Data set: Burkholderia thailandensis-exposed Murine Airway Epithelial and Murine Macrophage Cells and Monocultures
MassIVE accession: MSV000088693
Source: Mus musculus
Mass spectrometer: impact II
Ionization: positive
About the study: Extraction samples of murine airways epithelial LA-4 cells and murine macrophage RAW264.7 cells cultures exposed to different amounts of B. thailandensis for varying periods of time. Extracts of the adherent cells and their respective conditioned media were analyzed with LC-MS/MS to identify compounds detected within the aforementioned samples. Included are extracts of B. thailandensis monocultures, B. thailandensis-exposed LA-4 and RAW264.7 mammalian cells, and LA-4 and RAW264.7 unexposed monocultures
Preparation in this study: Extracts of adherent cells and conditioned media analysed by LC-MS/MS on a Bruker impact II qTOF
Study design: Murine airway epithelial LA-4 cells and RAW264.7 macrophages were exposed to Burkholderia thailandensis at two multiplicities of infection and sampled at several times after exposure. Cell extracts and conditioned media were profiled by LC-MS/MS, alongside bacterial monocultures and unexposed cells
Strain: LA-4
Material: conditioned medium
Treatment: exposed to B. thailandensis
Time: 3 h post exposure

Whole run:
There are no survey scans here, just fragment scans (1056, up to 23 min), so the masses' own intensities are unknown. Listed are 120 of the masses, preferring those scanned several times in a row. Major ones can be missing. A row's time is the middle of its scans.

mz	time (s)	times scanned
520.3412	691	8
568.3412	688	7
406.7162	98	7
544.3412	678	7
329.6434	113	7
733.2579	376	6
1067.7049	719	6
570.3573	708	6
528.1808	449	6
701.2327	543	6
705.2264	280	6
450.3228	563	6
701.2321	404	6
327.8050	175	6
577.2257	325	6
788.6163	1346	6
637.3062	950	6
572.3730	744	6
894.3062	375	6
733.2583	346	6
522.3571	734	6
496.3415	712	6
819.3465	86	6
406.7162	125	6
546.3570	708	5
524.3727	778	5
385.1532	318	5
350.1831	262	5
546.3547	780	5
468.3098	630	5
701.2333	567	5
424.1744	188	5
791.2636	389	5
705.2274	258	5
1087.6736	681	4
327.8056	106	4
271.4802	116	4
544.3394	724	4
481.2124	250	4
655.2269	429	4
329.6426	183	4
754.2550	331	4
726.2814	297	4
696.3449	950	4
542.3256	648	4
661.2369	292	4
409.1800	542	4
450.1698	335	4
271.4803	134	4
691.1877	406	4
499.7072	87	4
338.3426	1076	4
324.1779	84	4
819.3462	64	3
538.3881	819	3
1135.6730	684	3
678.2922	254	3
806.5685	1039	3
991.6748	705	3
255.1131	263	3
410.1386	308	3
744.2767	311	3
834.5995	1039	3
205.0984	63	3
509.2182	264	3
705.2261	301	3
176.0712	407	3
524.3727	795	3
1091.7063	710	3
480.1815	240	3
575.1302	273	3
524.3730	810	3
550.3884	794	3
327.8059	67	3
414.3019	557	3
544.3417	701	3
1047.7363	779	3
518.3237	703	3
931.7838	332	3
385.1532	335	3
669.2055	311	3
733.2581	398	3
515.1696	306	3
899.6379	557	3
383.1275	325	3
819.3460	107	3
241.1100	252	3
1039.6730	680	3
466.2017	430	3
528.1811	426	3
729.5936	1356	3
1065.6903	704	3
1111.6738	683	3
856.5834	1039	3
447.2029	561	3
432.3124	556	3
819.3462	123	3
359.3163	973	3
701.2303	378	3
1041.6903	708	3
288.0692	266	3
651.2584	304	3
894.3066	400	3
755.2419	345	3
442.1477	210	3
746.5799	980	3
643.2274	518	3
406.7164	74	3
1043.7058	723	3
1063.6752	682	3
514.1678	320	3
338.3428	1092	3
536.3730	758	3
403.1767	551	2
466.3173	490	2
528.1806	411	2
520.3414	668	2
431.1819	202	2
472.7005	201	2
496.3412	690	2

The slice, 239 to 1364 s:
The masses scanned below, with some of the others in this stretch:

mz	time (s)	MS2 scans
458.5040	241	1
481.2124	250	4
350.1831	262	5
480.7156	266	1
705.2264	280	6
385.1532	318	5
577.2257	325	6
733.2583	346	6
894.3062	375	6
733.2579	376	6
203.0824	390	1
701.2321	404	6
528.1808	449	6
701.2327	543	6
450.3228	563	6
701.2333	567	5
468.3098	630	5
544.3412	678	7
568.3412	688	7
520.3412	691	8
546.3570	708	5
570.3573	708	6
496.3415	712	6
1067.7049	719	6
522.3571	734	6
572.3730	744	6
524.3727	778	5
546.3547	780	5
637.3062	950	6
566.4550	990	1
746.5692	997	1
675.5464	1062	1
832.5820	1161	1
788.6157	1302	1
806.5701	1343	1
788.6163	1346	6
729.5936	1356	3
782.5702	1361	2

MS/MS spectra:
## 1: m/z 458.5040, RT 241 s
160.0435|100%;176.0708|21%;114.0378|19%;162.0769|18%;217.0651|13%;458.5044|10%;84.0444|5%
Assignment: Low-mass fragments fit 162.0769 C6H12NO4+, 84.0444 C4H6NO+.

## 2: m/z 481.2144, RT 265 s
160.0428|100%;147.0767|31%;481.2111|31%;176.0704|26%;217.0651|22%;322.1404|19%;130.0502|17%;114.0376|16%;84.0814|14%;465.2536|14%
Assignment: Tentatively penicilloyl polylysine, CC1(C)SC(C(NC(=O)Cc2ccccc2)C(=O)NCCCCC(N)C(=O)O)NC1C(=O)O (C22H32N4O6S, [M+H]+). A better scan would help confirm this. (p = 0.51).
Possible structures for C22H32N4O6S [M+H]+ (probability): penicilloyl polylysine, CC1(C)SC(C(NC(=O)Cc2ccccc2)C(=O)NCCCCC(N)C(=O)O)NC1C(=O)O (51%); other (49%)
Annotated peaks: 84.0814: C5H10N+; 114.0376: C5H8NS+; 130.0502: C5H8NO3+; 147.0767: C5H11N2O3+; 160.0428: C6H10NO2S+; 176.0704: C8H8N4O+•; 481.2111: C22H33N4O6S+ precursor

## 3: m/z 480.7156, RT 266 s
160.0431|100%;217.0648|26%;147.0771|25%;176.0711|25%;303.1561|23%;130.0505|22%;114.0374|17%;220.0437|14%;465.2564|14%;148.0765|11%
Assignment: Low-mass fragments fit 147.0771 C5H11N2O3+, 130.0505 C5H8NO3+.

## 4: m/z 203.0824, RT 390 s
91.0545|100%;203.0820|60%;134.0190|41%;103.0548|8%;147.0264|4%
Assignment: Best ion formula, uncertain: C11H11N2O2+. Possibly formed in the source. (p = 0.90).
Annotated peaks: 91.0545: C7H7+; 103.0548: C8H7+; 203.0820: C11H11N2O2+ precursor

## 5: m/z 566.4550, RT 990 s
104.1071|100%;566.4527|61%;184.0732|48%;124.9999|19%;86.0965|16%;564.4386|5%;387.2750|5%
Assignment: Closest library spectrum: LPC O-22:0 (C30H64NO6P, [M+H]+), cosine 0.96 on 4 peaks; too weak to name it. Low-mass fragments fit 104.1071 C5H14NO+, 86.0965 C5H12N+.

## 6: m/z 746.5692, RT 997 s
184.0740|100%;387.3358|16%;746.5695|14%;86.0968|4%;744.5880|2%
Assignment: C41H81NO8P+; most likely C41H80NO8P as [M+H]+. No structure assigned. (p = 0.78).
Annotated peaks: 184.0740: C5H15NO4P+; 746.5695: C41H81NO8P+ precursor

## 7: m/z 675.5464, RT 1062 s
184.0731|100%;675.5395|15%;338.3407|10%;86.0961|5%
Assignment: Ion formula C37H76N2O6P+; adduct and structure open.

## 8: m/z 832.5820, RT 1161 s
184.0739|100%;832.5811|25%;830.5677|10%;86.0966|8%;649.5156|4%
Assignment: Best ion formula, uncertain: C46H84NNaO8P+. (p = 0.86). Likely class: Glycerophospholipids. This ion alone may not settle the call.
Annotated peaks: 86.0966: C5H12N+; 832.5811: C46H84NNaO8P+ precursor

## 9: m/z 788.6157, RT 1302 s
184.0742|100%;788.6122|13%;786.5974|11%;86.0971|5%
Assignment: C44H87NO8P+; most likely C44H86NO8P as [M+H]+. No structure assigned. (p = 0.78).
Annotated peaks: 86.0971: C5H12N+; 184.0742: C5H15NO4P+; 788.6122: C44H87NO8P+ precursor

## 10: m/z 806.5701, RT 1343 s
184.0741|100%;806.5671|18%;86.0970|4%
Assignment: C46H81NO8P+; most likely C46H80NO8P as [M+H]+. No structure assigned. (p = 0.88). Likely class: Glycerophospholipids.
Annotated peaks: 86.0970: C5H12N+; 184.0741: C5H15NO4P+; 806.5671: C46H81NO8P+ precursor

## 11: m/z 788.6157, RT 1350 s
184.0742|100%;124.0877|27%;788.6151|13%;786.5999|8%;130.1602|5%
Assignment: Best ion formula, uncertain: C44H87NO8P+. (p = 0.64).
Annotated peaks: 130.1602: C8H20N+; 184.0742: C5H15NO4P+; 788.6151: C44H87NO8P+ precursor

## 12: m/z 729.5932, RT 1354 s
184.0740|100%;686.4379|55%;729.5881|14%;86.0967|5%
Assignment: C41H82N2O6P+; most likely C41H81N2O6P as [M+H]+. No structure assigned. (p = 0.90). Likely class: Sphingolipids.
Annotated peaks: 86.0967: C5H12N+; 184.0740: C5H15NO4P+; 729.5881: C41H82N2O6P+ precursor

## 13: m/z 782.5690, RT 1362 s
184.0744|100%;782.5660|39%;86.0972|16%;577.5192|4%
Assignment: C44H81NO8P+; most likely C44H80NO8P as [M+H]+. No structure assigned. (p = 0.78).
Annotated peaks: 86.0972: C5H12N+; 184.0744: C5H15NO4P+; 782.5660: C44H81NO8P+ precursor

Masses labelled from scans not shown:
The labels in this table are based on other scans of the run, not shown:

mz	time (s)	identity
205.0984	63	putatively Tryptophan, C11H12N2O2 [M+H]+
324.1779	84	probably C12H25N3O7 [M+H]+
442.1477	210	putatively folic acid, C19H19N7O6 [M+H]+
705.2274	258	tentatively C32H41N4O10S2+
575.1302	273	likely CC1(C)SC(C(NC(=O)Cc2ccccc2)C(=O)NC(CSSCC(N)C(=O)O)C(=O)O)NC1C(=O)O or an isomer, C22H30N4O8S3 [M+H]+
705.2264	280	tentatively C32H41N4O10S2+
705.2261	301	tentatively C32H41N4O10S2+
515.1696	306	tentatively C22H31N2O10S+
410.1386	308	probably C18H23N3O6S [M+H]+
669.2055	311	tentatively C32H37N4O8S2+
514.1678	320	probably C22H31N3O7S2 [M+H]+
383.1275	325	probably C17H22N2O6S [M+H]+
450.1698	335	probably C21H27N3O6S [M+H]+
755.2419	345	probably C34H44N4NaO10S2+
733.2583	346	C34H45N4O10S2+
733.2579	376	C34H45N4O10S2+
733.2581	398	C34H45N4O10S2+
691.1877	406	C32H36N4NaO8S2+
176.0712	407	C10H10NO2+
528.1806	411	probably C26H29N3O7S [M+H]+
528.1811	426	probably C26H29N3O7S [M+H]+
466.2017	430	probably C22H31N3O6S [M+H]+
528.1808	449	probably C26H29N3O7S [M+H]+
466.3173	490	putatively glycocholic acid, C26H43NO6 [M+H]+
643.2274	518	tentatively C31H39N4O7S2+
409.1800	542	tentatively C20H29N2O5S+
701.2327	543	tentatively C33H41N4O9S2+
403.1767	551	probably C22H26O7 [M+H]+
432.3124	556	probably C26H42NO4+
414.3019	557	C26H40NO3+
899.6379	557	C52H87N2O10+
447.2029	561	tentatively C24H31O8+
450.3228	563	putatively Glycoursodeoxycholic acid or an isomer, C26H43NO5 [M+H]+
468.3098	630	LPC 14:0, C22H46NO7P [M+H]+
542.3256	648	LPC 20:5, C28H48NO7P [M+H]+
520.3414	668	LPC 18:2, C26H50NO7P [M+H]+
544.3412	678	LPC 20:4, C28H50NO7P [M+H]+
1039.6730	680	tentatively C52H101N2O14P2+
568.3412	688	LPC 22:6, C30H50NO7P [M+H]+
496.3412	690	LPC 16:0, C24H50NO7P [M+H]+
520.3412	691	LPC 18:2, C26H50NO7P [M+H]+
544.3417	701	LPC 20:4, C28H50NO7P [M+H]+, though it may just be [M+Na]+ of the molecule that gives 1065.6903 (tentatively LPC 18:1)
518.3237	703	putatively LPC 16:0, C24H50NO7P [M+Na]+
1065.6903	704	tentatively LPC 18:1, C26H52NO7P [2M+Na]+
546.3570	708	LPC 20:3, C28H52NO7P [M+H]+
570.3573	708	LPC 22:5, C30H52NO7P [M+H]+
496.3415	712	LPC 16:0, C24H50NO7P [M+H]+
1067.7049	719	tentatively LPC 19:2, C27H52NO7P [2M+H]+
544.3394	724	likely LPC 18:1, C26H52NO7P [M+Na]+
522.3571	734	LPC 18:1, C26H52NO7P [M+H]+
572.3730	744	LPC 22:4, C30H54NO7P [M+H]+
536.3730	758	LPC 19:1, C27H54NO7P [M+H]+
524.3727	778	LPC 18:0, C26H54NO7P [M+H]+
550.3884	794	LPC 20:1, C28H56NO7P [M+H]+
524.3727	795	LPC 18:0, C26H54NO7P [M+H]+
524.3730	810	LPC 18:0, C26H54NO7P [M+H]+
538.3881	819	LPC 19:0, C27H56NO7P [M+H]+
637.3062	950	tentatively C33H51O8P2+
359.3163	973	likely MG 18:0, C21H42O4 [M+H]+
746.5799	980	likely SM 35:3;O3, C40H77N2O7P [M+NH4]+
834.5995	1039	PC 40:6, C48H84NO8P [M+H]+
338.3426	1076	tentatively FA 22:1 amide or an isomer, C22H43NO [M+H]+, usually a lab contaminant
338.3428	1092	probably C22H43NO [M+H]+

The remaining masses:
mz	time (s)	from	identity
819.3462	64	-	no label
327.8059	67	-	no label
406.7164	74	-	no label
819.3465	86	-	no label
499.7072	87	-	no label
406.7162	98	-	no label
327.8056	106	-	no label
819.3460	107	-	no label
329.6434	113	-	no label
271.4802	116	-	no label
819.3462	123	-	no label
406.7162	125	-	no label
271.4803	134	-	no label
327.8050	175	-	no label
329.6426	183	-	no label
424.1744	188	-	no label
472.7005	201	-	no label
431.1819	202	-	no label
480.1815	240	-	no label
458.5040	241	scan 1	no label
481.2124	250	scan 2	tentatively penicilloyl polylysine, C22H32N4O6S [M+H]+
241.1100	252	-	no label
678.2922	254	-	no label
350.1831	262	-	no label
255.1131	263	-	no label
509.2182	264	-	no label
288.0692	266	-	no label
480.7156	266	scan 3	no label
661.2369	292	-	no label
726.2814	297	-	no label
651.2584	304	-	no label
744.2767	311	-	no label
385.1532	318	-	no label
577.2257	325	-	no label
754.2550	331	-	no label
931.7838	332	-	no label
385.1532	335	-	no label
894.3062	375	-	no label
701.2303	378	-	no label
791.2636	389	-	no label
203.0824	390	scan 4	tentatively C11H11N2O2+
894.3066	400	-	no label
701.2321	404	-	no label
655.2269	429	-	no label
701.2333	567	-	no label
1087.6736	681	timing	probably [2M+H]+ of the molecule that gives 544.3412 (LPC 20:4)
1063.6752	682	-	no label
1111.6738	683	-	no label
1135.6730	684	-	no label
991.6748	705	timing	probably [2M+H]+ of the molecule that gives 518.3237 (putatively LPC 16:0)
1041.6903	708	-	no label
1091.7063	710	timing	probably [2M+H]+ of the molecule that gives 546.3570 (LPC 20:3)
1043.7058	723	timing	probably [2M+H]+ of the molecule that gives 544.3394 (likely LPC 18:1)
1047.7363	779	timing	probably [2M+H]+ of the molecule that gives 524.3727 (LPC 18:0)
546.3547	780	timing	probably [M+Na]+ of the molecule that gives 524.3727 (LPC 18:0)
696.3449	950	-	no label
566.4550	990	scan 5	no label
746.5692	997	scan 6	probably C41H80NO8P [M+H]+
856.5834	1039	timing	probably [M+Na]+ of the molecule that gives 834.5995 (PC 40:6)
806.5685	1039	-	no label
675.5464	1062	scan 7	probably C37H76N2O6P+
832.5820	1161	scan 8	tentatively C46H84NNaO8P+
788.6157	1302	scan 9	probably C44H86NO8P [M+H]+
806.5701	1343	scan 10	probably C46H80NO8P [M+H]+
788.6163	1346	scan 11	tentatively C44H87NO8P+
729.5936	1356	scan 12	probably C41H81N2O6P [M+H]+
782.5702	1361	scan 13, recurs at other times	probably C44H80NO8P [M+H]+ (perhaps background, or a peak's tail)

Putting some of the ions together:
- At 678 s, 2 masses probably come from one molecule, LPC 20:4 (C28H50NO7P): 544.3412 [M+H]+ and 1087.6736 [2M+H]+.
- At 703 s, 2 masses probably come from one molecule, putatively LPC 16:0 (C24H50NO7P): 518.3237 [M+Na]+ and 991.6748 [2M+H]+.
- At 708 s, 2 masses probably come from one molecule, LPC 20:3 (C28H52NO7P): 546.3570 [M+H]+ and 1091.7063 [2M+H]+.
- At 724 s, 2 masses probably come from one molecule, likely LPC 18:1 (C26H52NO7P): 544.3394 [M+Na]+ and 1043.7058 [2M+H]+.
- At 778 s, 3 masses probably come from one molecule, LPC 18:0 (C26H54NO7P): 524.3727 [M+H]+, 546.3547 [M+Na]+ and 1047.7363 [2M+H]+.
- At 1039 s, 2 masses probably come from one molecule, PC 40:6 (C48H84NO8P): 834.5995 [M+H]+ and 856.5834 [M+Na]+.